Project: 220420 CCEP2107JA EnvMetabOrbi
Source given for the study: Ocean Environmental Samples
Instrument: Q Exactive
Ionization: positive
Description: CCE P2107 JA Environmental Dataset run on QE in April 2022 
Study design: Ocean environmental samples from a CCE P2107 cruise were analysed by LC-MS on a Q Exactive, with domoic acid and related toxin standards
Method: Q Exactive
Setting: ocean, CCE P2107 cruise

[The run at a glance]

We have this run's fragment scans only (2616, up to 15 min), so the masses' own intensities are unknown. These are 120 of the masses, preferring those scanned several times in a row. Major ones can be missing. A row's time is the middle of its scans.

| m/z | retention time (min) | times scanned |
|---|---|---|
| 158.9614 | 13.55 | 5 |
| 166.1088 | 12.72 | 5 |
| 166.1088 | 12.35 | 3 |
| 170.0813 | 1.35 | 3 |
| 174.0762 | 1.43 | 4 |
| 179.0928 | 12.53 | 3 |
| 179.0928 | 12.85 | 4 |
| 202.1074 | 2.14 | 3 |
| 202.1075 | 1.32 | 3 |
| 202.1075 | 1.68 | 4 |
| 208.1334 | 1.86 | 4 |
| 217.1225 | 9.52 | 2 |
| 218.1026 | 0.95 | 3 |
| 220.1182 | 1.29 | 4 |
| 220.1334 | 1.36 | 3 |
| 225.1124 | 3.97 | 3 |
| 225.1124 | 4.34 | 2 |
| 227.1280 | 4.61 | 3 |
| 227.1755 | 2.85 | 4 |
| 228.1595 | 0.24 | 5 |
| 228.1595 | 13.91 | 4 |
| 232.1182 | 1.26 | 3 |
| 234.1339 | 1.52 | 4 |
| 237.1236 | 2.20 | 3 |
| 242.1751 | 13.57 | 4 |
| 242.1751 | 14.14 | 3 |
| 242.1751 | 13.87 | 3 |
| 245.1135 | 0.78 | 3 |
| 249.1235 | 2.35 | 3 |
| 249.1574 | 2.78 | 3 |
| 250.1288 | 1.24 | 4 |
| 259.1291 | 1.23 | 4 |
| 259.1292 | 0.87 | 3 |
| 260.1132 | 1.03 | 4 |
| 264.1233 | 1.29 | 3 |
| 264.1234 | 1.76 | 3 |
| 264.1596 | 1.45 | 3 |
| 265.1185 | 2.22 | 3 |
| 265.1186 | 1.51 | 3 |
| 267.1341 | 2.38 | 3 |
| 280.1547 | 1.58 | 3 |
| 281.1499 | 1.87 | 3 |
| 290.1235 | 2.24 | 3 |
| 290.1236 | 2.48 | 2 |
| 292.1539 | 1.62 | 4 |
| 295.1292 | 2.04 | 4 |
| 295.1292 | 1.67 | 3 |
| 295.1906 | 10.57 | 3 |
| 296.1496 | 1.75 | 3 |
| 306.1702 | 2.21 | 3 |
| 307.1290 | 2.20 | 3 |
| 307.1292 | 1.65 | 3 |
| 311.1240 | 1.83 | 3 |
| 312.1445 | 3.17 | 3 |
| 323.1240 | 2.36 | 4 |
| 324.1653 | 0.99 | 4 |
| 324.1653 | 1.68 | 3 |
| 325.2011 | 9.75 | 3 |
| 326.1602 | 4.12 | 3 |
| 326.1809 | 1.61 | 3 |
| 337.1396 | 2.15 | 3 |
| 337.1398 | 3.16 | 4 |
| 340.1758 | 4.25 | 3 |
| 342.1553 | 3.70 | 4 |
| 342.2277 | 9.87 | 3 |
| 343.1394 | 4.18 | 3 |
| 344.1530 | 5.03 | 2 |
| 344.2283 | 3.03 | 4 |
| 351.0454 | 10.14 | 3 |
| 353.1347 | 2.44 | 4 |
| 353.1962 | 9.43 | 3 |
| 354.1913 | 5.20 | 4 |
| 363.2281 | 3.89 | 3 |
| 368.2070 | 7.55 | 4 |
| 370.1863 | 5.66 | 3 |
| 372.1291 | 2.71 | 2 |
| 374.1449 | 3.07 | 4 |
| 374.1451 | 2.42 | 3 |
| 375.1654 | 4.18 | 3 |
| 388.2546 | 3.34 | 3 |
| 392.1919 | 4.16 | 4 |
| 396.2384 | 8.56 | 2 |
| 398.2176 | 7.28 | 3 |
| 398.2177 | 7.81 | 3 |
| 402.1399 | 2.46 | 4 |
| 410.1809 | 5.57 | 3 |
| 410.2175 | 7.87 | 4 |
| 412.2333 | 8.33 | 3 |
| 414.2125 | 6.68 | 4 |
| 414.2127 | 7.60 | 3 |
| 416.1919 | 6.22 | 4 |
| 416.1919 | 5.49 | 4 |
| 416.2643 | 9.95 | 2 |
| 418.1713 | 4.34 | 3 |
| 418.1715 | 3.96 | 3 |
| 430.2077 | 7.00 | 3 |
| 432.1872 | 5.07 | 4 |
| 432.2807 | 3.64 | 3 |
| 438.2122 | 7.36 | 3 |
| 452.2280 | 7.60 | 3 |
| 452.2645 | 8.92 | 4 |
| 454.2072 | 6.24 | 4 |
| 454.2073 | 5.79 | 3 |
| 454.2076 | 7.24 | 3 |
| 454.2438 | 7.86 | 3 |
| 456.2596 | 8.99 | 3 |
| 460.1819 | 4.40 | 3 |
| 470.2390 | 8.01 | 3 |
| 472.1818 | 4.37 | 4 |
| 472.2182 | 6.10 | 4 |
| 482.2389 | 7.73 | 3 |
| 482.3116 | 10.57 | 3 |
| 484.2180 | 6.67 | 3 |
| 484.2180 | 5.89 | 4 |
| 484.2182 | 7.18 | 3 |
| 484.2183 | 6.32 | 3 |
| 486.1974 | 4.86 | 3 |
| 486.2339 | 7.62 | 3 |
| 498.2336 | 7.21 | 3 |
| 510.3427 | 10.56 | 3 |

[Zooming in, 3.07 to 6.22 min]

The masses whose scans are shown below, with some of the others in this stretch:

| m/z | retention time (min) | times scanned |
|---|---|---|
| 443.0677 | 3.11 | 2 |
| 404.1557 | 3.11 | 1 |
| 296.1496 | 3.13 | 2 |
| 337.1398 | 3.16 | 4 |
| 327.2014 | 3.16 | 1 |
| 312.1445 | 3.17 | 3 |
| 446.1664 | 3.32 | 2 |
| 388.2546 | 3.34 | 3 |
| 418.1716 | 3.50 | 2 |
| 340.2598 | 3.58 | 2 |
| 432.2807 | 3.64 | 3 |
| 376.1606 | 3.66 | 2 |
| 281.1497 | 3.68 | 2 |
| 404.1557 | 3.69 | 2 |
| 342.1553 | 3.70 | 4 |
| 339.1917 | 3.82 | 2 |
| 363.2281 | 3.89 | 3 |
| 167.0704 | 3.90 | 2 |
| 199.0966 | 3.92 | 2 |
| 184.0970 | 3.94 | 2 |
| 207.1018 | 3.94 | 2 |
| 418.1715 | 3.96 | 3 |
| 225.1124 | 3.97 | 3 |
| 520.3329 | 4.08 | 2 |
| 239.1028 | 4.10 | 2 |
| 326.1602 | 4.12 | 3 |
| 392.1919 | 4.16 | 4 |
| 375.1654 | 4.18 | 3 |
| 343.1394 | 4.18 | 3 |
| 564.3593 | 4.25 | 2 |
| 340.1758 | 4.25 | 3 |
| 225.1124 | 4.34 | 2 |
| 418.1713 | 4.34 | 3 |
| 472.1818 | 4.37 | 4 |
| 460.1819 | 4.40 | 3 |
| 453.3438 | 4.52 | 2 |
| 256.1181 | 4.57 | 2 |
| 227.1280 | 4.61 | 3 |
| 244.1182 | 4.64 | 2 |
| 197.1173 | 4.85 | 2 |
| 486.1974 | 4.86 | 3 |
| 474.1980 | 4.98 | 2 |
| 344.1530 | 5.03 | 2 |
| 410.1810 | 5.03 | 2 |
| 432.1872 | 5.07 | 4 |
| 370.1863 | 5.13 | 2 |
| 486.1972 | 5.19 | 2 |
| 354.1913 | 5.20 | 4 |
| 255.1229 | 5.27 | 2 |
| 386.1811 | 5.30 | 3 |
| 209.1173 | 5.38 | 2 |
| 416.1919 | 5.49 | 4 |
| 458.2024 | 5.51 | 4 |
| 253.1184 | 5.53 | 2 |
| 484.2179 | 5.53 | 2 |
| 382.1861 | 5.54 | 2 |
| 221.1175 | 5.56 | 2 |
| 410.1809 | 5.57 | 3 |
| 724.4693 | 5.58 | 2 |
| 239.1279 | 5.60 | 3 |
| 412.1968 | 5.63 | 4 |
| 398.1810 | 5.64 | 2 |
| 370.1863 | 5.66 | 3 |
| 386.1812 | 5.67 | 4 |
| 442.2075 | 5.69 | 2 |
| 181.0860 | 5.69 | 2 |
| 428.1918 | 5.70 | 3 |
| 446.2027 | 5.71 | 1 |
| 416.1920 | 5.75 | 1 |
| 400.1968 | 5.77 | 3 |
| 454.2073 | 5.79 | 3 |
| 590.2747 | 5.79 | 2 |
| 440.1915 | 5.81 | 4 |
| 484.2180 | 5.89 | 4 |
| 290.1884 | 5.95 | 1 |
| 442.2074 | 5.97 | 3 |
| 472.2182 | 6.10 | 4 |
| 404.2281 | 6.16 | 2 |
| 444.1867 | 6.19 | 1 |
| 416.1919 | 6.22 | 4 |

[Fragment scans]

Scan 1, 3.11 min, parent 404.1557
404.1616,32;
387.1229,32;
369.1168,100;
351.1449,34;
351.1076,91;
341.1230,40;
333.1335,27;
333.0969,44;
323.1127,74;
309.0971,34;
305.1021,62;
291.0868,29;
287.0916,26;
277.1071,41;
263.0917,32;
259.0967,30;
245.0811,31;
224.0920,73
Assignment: Ion formula C17H26NO10+; adduct and structure open.
Peak formulas, by exact mass:
351.1076: C17H19O8+ (2 H2O + NH3 lost)
341.1230: C16H21O8+ (CH5NO2 lost)
333.0969: C17H17O7+
323.1127: C16H19O7+
309.0971: C15H17O7+
305.1021: C16H17O6+
291.0868: C15H15O6+
287.0916: C16H15O5+
277.1071: C15H17O5+
263.0917: C14H15O5+
259.0967: C15H15O4+
245.0811: C14H13O4+
224.0920: C11H14NO4+

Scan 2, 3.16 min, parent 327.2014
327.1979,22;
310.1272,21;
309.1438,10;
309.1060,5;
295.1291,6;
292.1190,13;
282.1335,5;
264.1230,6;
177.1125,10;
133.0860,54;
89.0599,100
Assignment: [M+H]+ of C14H30O8; a weak lead is heptaethylene glycol, OCCOCCOCCOCCOCCOCCOCCO or something close to it.
Candidates for C14H30O8 [M+H]+, with the chance of each:
heptaethylene glycol, OCCOCCOCCOCCOCCOCCOCCO, p=0.13
none of these, p=0.87
Peak formulas, by exact mass:
327.1979: C14H31O8+ precursor
177.1125: C8H17O4+
89.0599: C4H9O2+

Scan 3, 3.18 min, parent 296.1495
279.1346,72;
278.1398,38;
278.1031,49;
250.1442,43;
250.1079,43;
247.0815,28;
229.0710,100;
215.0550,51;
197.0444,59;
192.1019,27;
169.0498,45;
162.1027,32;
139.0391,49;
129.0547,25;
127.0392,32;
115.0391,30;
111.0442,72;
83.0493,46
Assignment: Neutral losses: H2O to 278.1398, CH2O2 to 250.1442, C2H6O to 250.1079. By mass alone: 169.0498 C8H9O4+, 162.1027 C9H12N3+, 139.0391 C7H7O3+, 129.0547 C6H9O3+, 127.0392 C6H7O3+, 115.0391 C5H7O3+, 111.0442 C6H7O2+, 83.0493 C5H7O+. No confident formula. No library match.

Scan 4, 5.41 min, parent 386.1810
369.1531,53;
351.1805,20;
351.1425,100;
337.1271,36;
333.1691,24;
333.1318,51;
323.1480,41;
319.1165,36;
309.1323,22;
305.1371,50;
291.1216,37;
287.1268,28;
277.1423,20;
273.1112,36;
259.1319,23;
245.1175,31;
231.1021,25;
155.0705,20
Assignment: C18H28NO8+; most likely C18H24O8 as [M+NH4]+. No structure assigned.

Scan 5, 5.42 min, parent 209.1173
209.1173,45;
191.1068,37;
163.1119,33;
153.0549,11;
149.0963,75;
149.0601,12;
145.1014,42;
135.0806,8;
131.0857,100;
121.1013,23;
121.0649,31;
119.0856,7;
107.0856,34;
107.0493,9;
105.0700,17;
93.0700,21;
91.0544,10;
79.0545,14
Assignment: [M+H-H2O]+ of C12H18O4; a weak lead is 12-hydroxyjasmonic acid, O=C(O)CC1CCC(=O)C1CC=CCCO or something close to it.
Candidates for C12H18O4 [M+H-H2O]+, with the chance of each:
12-hydroxyjasmonic acid, O=C(O)CC1CCC(=O)C1CC=CCCO, p=0.11
4'-hydroxyjasmonic acid, CC(O)C=CCC1C(=O)CCC1CC(=O)O, p=0.06
none of these, p=0.83
Peak formulas, by exact mass:
209.1173: C12H17O3+ precursor
191.1068: C12H15O2+ (H2O lost)
163.1119: C11H15O+ (CH2O2 lost)
153.0549: C8H9O3+ (C4H8 lost)
149.0963: C10H13O+ (C2H4O2 lost)
149.0601: C9H9O2+ (C3H8O lost)
145.1014: C11H13+ (CH2O2 + H2O lost)
135.0806: C9H11O+ (C3H6O2 lost)
131.0857: C10H11+ (C2H6O3 lost)
121.1013: C9H13+ (C3H4O3 lost)
121.0649: C8H9O+ (C4H8O2 lost)
119.0856: C9H11+ (C3H6O3 lost)
107.0856: C8H11+
107.0493: C7H7O+
105.0700: C8H9+
93.0700: C7H9+
91.0544: C7H7+
79.0545: C6H7+

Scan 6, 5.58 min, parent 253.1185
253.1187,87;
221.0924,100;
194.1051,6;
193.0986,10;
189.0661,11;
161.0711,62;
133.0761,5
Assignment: C12H17N2O4+; most likely C12H16N2O4 as [M+H]+. No structure assigned.
Candidates for C12H16N2O4 [M+H]+, with the chance of each:
methyl 3-[5-(3-methoxy-3-oxopropyl)pyrazin-2-yl]propanoate, COC(=O)CCc1cnc(CCC(=O)OC)cn1, p=0.11
none of these, p=0.89
Peak formulas, by exact mass:
253.1187: C12H17N2O4+ precursor
221.0924: C11H13N2O3+ (CH4O lost)
189.0661: C10H9N2O2+
161.0711: C9H9N2O+ (C3H8O3 lost)
133.0761: C8H9N2+

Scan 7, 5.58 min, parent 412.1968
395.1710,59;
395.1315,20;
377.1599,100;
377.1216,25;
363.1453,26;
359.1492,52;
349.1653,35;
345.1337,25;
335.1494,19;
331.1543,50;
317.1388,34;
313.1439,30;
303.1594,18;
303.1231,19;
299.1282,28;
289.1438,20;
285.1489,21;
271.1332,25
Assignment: C20H30NO8+; most likely C20H26O8 as [M+NH4]+. No structure assigned.
Peak formulas, by exact mass:
395.1710: C20H27O8+ (NH3 lost)
377.1599: C20H25O7+ (H2O + NH3 lost)
363.1453: C19H23O7+
359.1492: C20H23O6+ (2 H2O + NH3 lost)
349.1653: C19H25O6+ (CH5NO2 lost)
345.1337: C19H21O6+
335.1494: C18H23O6+ (C2H7NO2 lost)
331.1543: C19H23O5+
317.1388: C18H21O5+
313.1439: C19H21O4+
303.1594: C18H23O4+
303.1231: C17H19O5+
299.1282: C18H19O4+
289.1438: C17H21O4+
285.1489: C18H21O3+
271.1332: C17H19O3+

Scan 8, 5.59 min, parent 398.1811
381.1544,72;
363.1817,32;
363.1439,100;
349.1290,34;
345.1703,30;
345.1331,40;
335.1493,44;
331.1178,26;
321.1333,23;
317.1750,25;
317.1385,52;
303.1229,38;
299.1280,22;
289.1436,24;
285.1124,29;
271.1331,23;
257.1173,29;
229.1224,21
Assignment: C19H28NO8+; most likely C19H24O8 as [M+NH4]+. No structure assigned.
Peak formulas, by exact mass:
381.1544: C19H25O8+ (NH3 lost)
363.1439: C19H23O7+ (H2O + NH3 lost)
349.1290: C18H21O7+
345.1331: C19H21O6+ (2 H2O + NH3 lost)
335.1493: C18H23O6+ (CH5NO2 lost)
331.1178: C18H19O6+
321.1333: C17H21O6+ (C2H7NO2 lost)
317.1385: C18H21O5+
303.1229: C17H19O5+
299.1280: C18H19O4+
289.1436: C17H21O4+
285.1124: C17H17O4+
271.1331: C17H19O3+
257.1173: C16H17O3+
229.1224: C15H17O2+

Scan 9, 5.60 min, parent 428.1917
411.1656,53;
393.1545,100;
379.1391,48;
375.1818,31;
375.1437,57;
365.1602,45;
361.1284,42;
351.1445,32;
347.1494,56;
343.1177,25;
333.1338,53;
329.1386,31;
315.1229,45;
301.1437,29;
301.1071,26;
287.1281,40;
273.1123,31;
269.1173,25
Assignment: C20H30NO9+; most likely C20H26O9 as [M+NH4]+. No structure assigned.
Peak formulas, by exact mass:
411.1656: C20H27O9+ (NH3 lost)
393.1545: C20H25O8+ (H2O + NH3 lost)
379.1391: C19H23O8+
375.1437: C20H23O7+ (2 H2O + NH3 lost)
365.1602: C19H25O7+ (CH5NO2 lost)
361.1284: C19H21O7+
351.1445: C18H23O7+ (C2H7NO2 lost)
347.1494: C19H23O6+
343.1177: C19H19O6+
333.1338: C18H21O6+
329.1386: C19H21O5+
315.1229: C18H19O5+
301.1437: C18H21O4+
301.1071: C17H17O5+
287.1281: C17H19O4+
269.1173: C17H17O3+

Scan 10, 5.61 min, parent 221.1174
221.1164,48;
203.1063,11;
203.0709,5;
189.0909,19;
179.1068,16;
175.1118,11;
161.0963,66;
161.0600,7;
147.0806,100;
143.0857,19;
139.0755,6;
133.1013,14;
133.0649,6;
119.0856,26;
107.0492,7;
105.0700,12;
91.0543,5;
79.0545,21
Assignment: Ion formula C13H17O3+; adduct and structure open.
Peak formulas, by exact mass:
221.1164: C13H17O3+ precursor
203.1063: C13H15O2+ (H2O lost)
189.0909: C12H13O2+ (CH4O lost)
179.1068: C11H15O2+ (C2H2O lost)
175.1118: C12H15O+ (CH2O2 lost)
161.0963: C11H13O+ (C2H4O2 lost)
161.0600: C10H9O2+ (C3H8O lost)
147.0806: C10H11O+ (C3H6O2 lost)
143.0857: C11H11+ (C2H6O3 lost)
139.0755: C8H11O2+ (C5H6O lost)
133.0649: C9H9O+ (C4H8O2 lost)
119.0856: C9H11+
107.0492: C7H7O+
105.0700: C8H9+
91.0543: C7H7+
79.0545: C6H7+

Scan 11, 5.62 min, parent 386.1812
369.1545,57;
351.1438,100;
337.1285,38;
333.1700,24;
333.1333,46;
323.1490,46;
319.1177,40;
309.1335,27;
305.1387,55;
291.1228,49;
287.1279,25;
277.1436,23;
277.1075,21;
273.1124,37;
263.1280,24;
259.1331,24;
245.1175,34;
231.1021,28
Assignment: C18H28NO8+; most likely C18H24O8 as [M+NH4]+. No structure assigned.
Peak formulas, by exact mass:
369.1545: C18H25O8+ (NH3 lost)
351.1438: C18H23O7+ (H2O + NH3 lost)
337.1285: C17H21O7+
333.1333: C18H21O6+ (2 H2O + NH3 lost)
323.1490: C17H23O6+ (CH5NO2 lost)
319.1177: C17H19O6+
309.1335: C16H21O6+ (C2H7NO2 lost)
305.1387: C17H21O5+
291.1228: C16H19O5+
287.1279: C17H19O4+
277.1436: C16H21O4+
277.1075: C15H17O5+
273.1124: C16H17O4+
263.1280: C15H19O4+
259.1331: C16H19O3+
245.1175: C15H17O3+

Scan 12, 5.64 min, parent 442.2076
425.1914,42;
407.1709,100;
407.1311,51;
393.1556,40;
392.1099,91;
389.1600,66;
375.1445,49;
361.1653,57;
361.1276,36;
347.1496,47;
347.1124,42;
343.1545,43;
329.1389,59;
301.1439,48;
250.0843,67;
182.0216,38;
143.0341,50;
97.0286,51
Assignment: C21H32NO9+; most likely C21H28O9 as [M+NH4]+. No structure assigned.
Peak formulas, by exact mass:
407.1709: C21H27O8+ (H2O + NH3 lost)
393.1556: C20H25O8+
389.1600: C21H25O7+ (2 H2O + NH3 lost)
375.1445: C20H23O7+
361.1653: C20H25O6+
361.1276: C19H21O7+
347.1496: C19H23O6+
347.1124: C18H19O7+
343.1545: C20H23O5+
329.1389: C19H21O5+
301.1439: C18H21O4+
250.0843: C13H14O5+•
182.0216: C8H6O5+•
143.0341: C6H7O4+
97.0286: C5H5O2+

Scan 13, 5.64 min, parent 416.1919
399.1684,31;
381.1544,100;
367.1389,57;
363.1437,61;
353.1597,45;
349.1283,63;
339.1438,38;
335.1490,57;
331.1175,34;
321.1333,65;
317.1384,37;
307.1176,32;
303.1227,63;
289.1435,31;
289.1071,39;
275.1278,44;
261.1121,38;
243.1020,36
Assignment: C19H30NO9+; most likely C19H26O9 as [M+NH4]+. No structure assigned.
Peak formulas, by exact mass:
381.1544: C19H25O8+ (H2O + NH3 lost)
367.1389: C18H23O8+
363.1437: C19H23O7+ (2 H2O + NH3 lost)
353.1597: C18H25O7+ (CH5NO2 lost)
349.1283: C18H21O7+
339.1438: C17H23O7+ (C2H7NO2 lost)
335.1490: C18H23O6+
331.1175: C18H19O6+
321.1333: C17H21O6+
317.1384: C18H21O5+
307.1176: C16H19O6+
303.1227: C17H19O5+
289.1435: C17H21O4+
289.1071: C16H17O5+
275.1278: C16H19O4+

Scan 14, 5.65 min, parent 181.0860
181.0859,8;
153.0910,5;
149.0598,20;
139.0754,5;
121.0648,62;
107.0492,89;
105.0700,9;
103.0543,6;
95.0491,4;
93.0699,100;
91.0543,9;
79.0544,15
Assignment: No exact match. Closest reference: Vanylglycol, COc1cc(C(O)CO)ccc1O ([M+H-H2O]+ 167.0703), shifted by +14.0157 (+CH2). Ion formula C10H13O3+. Likely change: one more CH2 (methylated form or homolog). Treat the relationship as a lead only.
Peak formulas, by exact mass:
181.0859: C10H13O3+ precursor
149.0598: C9H9O2+ (CH4O lost)
139.0754: C8H11O2+ (C2H2O lost)
121.0648: C8H9O+ (C2H4O2 lost)
107.0492: C7H7O+ (C3H6O2 lost)
105.0700: C8H9+ (C2H4O3 lost)
103.0543: C8H7+ (C2H6O3 lost)
95.0491: C6H7O+ (C4H6O2 lost)
93.0699: C7H9+ (C3H4O3 lost)
91.0543: C7H7+ (C3H6O3 lost)
79.0544: C6H7+

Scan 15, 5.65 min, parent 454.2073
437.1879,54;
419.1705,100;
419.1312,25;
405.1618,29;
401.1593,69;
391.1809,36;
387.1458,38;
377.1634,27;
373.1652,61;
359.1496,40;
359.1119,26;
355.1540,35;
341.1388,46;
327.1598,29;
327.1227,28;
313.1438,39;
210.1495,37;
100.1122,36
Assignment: Ion formula C22H32NO9+; adduct and structure open. Likely class: Prenol lipids.
Peak formulas, by exact mass:
419.1705: C22H27O8+ (H2O + NH3 lost)
401.1593: C22H25O7+ (2 H2O + NH3 lost)
373.1652: C21H25O6+
359.1496: C20H23O6+
359.1119: C19H19O7+
355.1540: C21H23O5+
341.1388: C20H21O5+
327.1598: C20H23O4+
327.1227: C19H19O5+
313.1438: C19H21O4+
210.1495: C12H20NO2+

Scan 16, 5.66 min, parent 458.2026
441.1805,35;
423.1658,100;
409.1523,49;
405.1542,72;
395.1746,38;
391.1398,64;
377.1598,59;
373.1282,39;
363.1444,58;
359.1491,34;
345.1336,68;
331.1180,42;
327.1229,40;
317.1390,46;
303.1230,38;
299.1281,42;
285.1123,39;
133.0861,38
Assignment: C21H32NO10+; most likely C21H28O10 as [M+NH4]+. No structure assigned.
Peak formulas, by exact mass:
423.1658: C21H27O9+ (H2O + NH3 lost)
405.1542: C21H25O8+ (2 H2O + NH3 lost)
391.1398: C20H23O8+
377.1598: C20H25O7+
373.1282: C20H21O7+
363.1444: C19H23O7+
359.1491: C20H23O6+
345.1336: C19H21O6+
331.1180: C18H19O6+
327.1229: C19H19O5+
317.1390: C18H21O5+
299.1281: C18H19O4+

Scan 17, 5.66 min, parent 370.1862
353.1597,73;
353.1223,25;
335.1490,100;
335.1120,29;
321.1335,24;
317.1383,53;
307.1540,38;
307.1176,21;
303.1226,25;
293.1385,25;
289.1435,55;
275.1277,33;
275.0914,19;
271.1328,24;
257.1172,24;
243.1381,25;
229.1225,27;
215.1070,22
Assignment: C18H28NO7+; most likely C18H24O7 as [M+NH4]+. No structure assigned.
Peak formulas, by exact mass:
353.1597: C18H25O7+ (NH3 lost)
335.1490: C18H23O6+ (H2O + NH3 lost)
321.1335: C17H21O6+
317.1383: C18H21O5+ (2 H2O + NH3 lost)
307.1540: C17H23O5+ (CH5NO2 lost)
307.1176: C16H19O6+
303.1226: C17H19O5+
293.1385: C16H21O5+ (C2H7NO2 lost)
289.1435: C17H21O4+
275.1277: C16H19O4+
275.0914: C15H15O5+
271.1328: C17H19O3+
257.1172: C16H17O3+
243.1381: C16H19O2+
229.1225: C15H17O2+

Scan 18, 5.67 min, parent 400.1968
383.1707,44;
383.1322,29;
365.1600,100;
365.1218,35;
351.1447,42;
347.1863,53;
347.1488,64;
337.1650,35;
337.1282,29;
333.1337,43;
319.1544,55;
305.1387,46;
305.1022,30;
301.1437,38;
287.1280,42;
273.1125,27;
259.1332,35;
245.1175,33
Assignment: C19H30NO8+; most likely C19H26O8 as [M+NH4]+. No structure assigned.
Peak formulas, by exact mass:
383.1707: C19H27O8+ (NH3 lost)
365.1600: C19H25O7+ (H2O + NH3 lost)
351.1447: C18H23O7+
347.1488: C19H23O6+ (2 H2O + NH3 lost)
337.1650: C18H25O6+ (CH5NO2 lost)
337.1282: C17H21O7+
333.1337: C18H21O6+
319.1544: C18H23O5+
305.1387: C17H21O5+
305.1022: C16H17O6+
301.1437: C18H21O4+
287.1280: C17H19O4+
273.1125: C16H17O4+
259.1332: C16H19O3+

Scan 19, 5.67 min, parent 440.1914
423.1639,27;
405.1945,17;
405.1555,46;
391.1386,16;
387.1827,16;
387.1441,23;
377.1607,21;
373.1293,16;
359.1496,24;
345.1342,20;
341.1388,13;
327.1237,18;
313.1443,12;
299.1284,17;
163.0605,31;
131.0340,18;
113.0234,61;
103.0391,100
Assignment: C21H30NO9+; most likely C21H26O9 as [M+NH4]+. No structure assigned.
Peak formulas, by exact mass:
405.1555: C21H25O8+ (H2O + NH3 lost)
391.1386: C20H23O8+
387.1441: C21H23O7+ (2 H2O + NH3 lost)
377.1607: C20H25O7+ (CH5NO2 lost)
373.1293: C20H21O7+
359.1496: C20H23O6+
345.1342: C19H21O6+
341.1388: C20H21O5+
327.1237: C19H19O5+
313.1443: C19H21O4+
299.1284: C18H19O4+
163.0605: C6H11O5+
131.0340: C5H7O4+
113.0234: C5H5O3+
103.0391: C4H7O3+

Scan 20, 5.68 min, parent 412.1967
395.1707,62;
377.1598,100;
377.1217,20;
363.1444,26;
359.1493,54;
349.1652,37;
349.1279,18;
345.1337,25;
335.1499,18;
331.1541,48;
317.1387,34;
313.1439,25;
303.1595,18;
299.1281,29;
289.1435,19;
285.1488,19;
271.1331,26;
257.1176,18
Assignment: C20H30NO8+; most likely C20H26O8 as [M+NH4]+. No structure assigned.
Peak formulas, by exact mass:
395.1707: C20H27O8+ (NH3 lost)
377.1598: C20H25O7+ (H2O + NH3 lost)
363.1444: C19H23O7+
359.1493: C20H23O6+ (2 H2O + NH3 lost)
349.1652: C19H25O6+ (CH5NO2 lost)
349.1279: C18H21O7+
345.1337: C19H21O6+
335.1499: C18H23O6+ (C2H7NO2 lost)
331.1541: C19H23O5+
317.1387: C18H21O5+
313.1439: C19H21O4+
303.1595: C18H23O4+
299.1281: C18H19O4+
289.1435: C17H21O4+
285.1488: C18H21O3+
271.1331: C17H19O3+

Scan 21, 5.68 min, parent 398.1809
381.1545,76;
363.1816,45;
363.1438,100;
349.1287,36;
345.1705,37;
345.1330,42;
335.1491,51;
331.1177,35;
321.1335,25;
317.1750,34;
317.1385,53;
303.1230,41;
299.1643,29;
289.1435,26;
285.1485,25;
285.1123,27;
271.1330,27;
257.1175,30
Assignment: C19H28NO8+; most likely C19H24O8 as [M+NH4]+. No structure assigned.
Peak formulas, by exact mass:
381.1545: C19H25O8+ (NH3 lost)
363.1438: C19H23O7+ (H2O + NH3 lost)
349.1287: C18H21O7+
345.1330: C19H21O6+ (2 H2O + NH3 lost)
335.1491: C18H23O6+ (CH5NO2 lost)
331.1177: C18H19O6+
321.1335: C17H21O6+ (C2H7NO2 lost)
317.1385: C18H21O5+
303.1230: C17H19O5+
289.1435: C17H21O4+
285.1485: C18H21O3+
285.1123: C17H17O4+
271.1330: C17H19O3+
257.1175: C16H17O3+

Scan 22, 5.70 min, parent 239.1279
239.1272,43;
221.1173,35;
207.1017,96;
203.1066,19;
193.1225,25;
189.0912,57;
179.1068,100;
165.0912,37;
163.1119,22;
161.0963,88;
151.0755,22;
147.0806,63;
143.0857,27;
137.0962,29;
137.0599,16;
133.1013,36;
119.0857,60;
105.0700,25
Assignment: Level 3: related to the [M+H]+ ion of Methyl jasmonate, CCC=CCC1C(=O)CCC1CC(=O)OC, with +O -H2 (+13.9793 Da). So [M+H]+ of C13H18O4. The link is tentative.
Peak formulas, by exact mass:
239.1272: C13H19O4+ precursor
221.1173: C13H17O3+ (H2O lost)
207.1017: C12H15O3+ (CH4O lost)
203.1066: C13H15O2+ (2 H2O lost)
193.1225: C12H17O2+ (CH2O2 lost)
189.0912: C12H13O2+
179.1068: C11H15O2+ (C2H4O2 lost)
165.0912: C10H13O2+ (C3H6O2 lost)
163.1119: C11H15O+ (C2H4O3 lost)
161.0963: C11H13O+ (C2H6O3 lost)
151.0755: C9H11O2+ (C4H8O2 lost)
147.0806: C10H11O+ (C3H8O3 lost)
137.0962: C9H13O+
137.0599: C8H9O2+
119.0857: C9H11+
105.0700: C8H9+

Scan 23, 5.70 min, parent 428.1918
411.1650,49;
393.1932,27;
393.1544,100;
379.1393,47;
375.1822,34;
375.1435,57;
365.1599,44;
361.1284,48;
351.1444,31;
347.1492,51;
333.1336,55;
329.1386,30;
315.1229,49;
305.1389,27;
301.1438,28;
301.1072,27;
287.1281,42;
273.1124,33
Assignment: C20H30NO9+; most likely C20H26O9 as [M+NH4]+. No structure assigned.
Peak formulas, by exact mass:
411.1650: C20H27O9+ (NH3 lost)
393.1544: C20H25O8+ (H2O + NH3 lost)
379.1393: C19H23O8+
375.1435: C20H23O7+ (2 H2O + NH3 lost)
365.1599: C19H25O7+ (CH5NO2 lost)
361.1284: C19H21O7+
351.1444: C18H23O7+ (C2H7NO2 lost)
347.1492: C19H23O6+
333.1336: C18H21O6+
329.1386: C19H21O5+
315.1229: C18H19O5+
305.1389: C17H21O5+
301.1438: C18H21O4+
301.1072: C17H17O5+
287.1281: C17H19O4+

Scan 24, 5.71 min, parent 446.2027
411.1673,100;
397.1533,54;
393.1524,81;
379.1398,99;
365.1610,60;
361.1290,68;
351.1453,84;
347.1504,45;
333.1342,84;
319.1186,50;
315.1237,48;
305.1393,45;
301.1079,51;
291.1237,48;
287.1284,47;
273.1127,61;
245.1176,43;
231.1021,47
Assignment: C20H32NO10+; most likely C20H28O10 as [M+NH4]+. No structure assigned.
Peak formulas, by exact mass:
379.1398: C19H23O8+
361.1290: C19H21O7+
333.1342: C18H21O6+
319.1186: C17H19O6+
315.1237: C18H19O5+
305.1393: C17H21O5+
301.1079: C17H17O5+
287.1284: C17H19O4+
245.1176: C15H17O3+
231.1021: C14H15O3+

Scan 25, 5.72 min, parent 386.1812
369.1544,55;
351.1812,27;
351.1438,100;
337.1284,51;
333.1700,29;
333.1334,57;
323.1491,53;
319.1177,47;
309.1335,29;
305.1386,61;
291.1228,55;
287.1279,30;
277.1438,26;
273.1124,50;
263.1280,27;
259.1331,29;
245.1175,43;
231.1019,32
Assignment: C18H28NO8+; most likely C18H24O8 as [M+NH4]+. No structure assigned.
Peak formulas, by exact mass:
369.1544: C18H25O8+ (NH3 lost)
351.1438: C18H23O7+ (H2O + NH3 lost)
337.1284: C17H21O7+
333.1334: C18H21O6+ (2 H2O + NH3 lost)
323.1491: C17H23O6+ (CH5NO2 lost)
319.1177: C17H19O6+
309.1335: C16H21O6+ (C2H7NO2 lost)
305.1386: C17H21O5+
291.1228: C16H19O5+
287.1279: C17H19O4+
277.1438: C16H21O4+
273.1124: C16H17O4+
263.1280: C15H19O4+
259.1331: C16H19O3+
245.1175: C15H17O3+

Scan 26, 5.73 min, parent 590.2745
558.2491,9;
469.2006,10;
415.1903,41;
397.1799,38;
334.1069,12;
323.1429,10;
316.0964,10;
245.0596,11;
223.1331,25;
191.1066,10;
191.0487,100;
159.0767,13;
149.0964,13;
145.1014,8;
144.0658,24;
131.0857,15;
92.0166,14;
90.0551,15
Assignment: Ranked ion formulas (unconfirmed): C26H44N3O10S+ 0.65. If C26H44N3O10S+: fragment formulas: 558.2491 C25H40N3O9S+, 469.2006 C22H33N2O7S+, 415.1903 C19H31N2O6S+, 397.1799 C19H29N2O5S+, 334.1069 C12H20N3O6S+, 223.1331 C13H19O3+, 191.1066 C12H15O2+, 159.0767 C6H11N2O3+, 149.0964 C10H13O+, 145.1014 C11H13+, 144.0658 C6H10NO3+, 131.0857 C10H11+, 92.0166 C2H6NOS+, 90.0551 C3H8NO2+. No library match.

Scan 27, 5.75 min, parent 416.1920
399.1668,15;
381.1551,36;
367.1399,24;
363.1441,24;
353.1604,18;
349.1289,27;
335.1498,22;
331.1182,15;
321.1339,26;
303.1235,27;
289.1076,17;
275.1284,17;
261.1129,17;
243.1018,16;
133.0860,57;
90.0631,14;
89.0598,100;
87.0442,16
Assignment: C19H30NO9+; most likely C19H26O9 as [M+NH4]+. No structure assigned.
Peak formulas, by exact mass:
381.1551: C19H25O8+ (H2O + NH3 lost)
367.1399: C18H23O8+
363.1441: C19H23O7+ (2 H2O + NH3 lost)
353.1604: C18H25O7+ (CH5NO2 lost)
349.1289: C18H21O7+
335.1498: C18H23O6+
331.1182: C18H19O6+
321.1339: C17H21O6+
303.1235: C17H19O5+
289.1076: C16H17O5+
275.1284: C16H19O4+
89.0598: C4H9O2+
87.0442: C4H7O2+

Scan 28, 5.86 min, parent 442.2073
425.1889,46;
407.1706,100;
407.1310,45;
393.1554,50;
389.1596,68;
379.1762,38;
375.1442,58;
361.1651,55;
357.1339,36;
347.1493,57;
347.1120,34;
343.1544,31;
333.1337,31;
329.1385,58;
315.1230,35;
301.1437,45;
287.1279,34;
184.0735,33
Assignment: Neutral losses: H2O + NH3 to 407.1706. Ranked ion formulas (unconfirmed): C21H32NO9+ 0.63. If right, neutral C21H28O9, [M+NH4]+. If C21H32NO9+: assigned product ions: 407.1706 C21H27O8+, 393.1554 C20H25O8+, 389.1596 C21H25O7+, 379.1762 C20H27O7+, 375.1442 C20H23O7+, 361.1651 C20H25O6+, 357.1339 C20H21O6+, 347.1493 C19H23O6+, 347.1120 C18H19O7+, 343.1544 C20H23O5+, 333.1337 C18H21O6+, 329.1385 C19H21O5+, 315.1230 C18H19O5+, 301.1437 C18H21O4+. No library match.

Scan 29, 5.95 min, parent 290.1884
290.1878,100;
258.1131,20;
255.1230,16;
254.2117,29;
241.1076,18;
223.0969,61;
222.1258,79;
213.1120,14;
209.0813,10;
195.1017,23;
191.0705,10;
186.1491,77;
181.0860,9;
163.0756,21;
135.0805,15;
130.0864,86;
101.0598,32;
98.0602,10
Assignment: Reads as calcium adduct ion (CaC12H30N2O3+).

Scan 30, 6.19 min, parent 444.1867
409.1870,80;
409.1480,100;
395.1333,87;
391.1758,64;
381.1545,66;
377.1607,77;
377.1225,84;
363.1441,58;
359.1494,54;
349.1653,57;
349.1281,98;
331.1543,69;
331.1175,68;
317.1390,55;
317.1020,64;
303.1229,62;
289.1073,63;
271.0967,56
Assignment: C20H30NO10+; most likely C20H26O10 as [M+NH4]+. No structure assigned.
Peak formulas, by exact mass:
395.1333: C19H23O9+
381.1545: C19H25O8+ (CH5NO2 lost)
377.1225: C19H21O8+
363.1441: C19H23O7+
349.1653: C19H25O6+ (CH5NO4 lost)
349.1281: C18H21O7+
331.1543: C19H23O5+
331.1175: C18H19O6+
317.1390: C18H21O5+
317.1020: C17H17O6+
303.1229: C17H19O5+

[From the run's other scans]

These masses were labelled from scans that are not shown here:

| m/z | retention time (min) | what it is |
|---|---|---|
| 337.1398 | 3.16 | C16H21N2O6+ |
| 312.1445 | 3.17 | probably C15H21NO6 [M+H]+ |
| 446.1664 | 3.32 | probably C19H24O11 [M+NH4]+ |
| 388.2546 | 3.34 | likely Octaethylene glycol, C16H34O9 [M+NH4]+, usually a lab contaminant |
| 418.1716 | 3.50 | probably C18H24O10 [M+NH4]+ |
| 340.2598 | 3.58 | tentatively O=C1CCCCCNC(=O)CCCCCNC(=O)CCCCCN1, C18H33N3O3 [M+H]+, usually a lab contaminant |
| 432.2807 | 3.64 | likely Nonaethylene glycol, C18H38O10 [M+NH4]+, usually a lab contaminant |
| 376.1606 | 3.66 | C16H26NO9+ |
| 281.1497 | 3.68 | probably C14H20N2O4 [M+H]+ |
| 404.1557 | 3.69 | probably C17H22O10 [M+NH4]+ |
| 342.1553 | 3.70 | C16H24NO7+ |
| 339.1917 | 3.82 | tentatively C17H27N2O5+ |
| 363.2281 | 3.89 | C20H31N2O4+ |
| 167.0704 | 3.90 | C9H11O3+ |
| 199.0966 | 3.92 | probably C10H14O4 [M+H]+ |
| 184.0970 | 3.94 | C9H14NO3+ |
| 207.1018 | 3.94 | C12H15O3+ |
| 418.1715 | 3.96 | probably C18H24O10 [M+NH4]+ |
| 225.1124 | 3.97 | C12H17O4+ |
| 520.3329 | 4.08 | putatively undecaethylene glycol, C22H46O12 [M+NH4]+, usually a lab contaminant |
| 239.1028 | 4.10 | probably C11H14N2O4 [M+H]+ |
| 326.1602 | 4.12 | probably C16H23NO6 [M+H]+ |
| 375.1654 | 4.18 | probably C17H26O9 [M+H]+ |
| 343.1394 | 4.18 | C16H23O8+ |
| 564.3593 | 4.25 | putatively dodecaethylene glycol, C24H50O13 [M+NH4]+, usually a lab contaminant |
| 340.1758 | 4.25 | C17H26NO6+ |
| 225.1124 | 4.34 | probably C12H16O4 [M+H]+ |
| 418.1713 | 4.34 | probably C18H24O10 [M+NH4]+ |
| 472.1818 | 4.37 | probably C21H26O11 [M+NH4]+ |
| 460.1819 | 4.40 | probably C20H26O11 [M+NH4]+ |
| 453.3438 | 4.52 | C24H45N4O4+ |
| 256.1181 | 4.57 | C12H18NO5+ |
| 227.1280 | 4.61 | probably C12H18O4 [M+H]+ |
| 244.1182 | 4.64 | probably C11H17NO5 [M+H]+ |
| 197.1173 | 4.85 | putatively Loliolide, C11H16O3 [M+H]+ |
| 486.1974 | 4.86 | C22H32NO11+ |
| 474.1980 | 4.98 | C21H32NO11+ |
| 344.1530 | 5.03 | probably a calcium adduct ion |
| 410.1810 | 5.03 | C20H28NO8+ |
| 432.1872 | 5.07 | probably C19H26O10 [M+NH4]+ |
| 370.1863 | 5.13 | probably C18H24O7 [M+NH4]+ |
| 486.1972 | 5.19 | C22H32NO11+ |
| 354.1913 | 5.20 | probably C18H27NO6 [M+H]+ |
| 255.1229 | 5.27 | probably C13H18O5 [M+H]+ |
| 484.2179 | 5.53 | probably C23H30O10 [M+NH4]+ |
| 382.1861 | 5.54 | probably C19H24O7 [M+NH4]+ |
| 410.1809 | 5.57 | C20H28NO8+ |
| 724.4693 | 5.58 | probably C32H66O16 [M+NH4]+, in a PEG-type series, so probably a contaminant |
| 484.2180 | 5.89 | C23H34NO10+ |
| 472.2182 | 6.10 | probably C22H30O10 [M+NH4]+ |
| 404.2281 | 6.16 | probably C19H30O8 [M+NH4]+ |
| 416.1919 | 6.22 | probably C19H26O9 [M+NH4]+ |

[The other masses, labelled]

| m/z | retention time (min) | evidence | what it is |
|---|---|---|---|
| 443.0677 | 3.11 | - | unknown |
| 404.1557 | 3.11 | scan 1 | C17H26NO10+ |
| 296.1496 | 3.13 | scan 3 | unknown |
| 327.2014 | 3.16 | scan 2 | tentatively heptaethylene glycol or an isomer, C14H30O8 [M+H]+, usually a lab contaminant |
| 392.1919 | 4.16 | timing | probably [M+NH4]+ of the molecule that gives 375.1654 (C17H26O9) |
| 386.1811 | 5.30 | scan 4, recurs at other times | probably C18H24O8 [M+NH4]+ (perhaps background, or a peak's tail) |
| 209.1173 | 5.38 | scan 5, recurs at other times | tentatively 12-hydroxyjasmonic acid or an isomer, C12H18O4 [M+H-H2O]+ (perhaps background, or a peak's tail) |
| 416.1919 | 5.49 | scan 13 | probably C19H26O9 [M+NH4]+ |
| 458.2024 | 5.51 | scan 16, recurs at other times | probably C21H28O10 [M+NH4]+ (perhaps background, or a peak's tail) |
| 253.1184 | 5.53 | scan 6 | probably C12H16N2O4 [M+H]+ |
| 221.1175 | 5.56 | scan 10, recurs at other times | C13H17O3+ (perhaps background, or a peak's tail) |
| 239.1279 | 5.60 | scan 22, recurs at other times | probably C13H18O4 [M+H]+ (perhaps background, or a peak's tail) |
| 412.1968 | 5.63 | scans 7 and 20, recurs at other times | probably C20H26O8 [M+NH4]+ (perhaps background, or a peak's tail) |
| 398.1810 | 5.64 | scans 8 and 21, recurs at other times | probably C19H24O8 [M+NH4]+ (perhaps background, or a peak's tail) |
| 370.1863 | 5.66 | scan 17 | probably C18H24O7 [M+NH4]+ |
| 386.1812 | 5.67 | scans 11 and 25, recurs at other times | probably C18H24O8 [M+NH4]+ (perhaps background, or a peak's tail) |
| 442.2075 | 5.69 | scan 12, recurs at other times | probably C21H28O9 [M+NH4]+ (perhaps background, or a peak's tail) |
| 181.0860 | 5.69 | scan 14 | C10H13O3+ |
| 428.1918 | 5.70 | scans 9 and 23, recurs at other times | probably C20H26O9 [M+NH4]+ (perhaps background, or a peak's tail) |
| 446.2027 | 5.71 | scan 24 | probably C20H28O10 [M+NH4]+ |
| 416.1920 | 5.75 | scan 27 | probably C19H26O9 [M+NH4]+ |
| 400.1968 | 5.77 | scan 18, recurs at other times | probably C19H26O8 [M+NH4]+ (perhaps background, or a peak's tail) |
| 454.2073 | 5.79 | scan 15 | C22H32NO9+ |
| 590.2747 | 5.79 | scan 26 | unknown |
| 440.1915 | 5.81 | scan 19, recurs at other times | probably C21H26O9 [M+NH4]+ (perhaps background, or a peak's tail) |
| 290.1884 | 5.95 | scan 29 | probably a calcium adduct ion |
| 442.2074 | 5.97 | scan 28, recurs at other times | unknown (perhaps background, or a peak's tail) |
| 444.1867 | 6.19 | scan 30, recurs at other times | probably C20H26O10 [M+NH4]+ (perhaps background, or a peak's tail) |

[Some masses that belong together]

- At 4.18 min, 2 masses probably come from one molecule, C17H26O9: 375.1654 [M+H]+ and 392.1919 [M+NH4]+.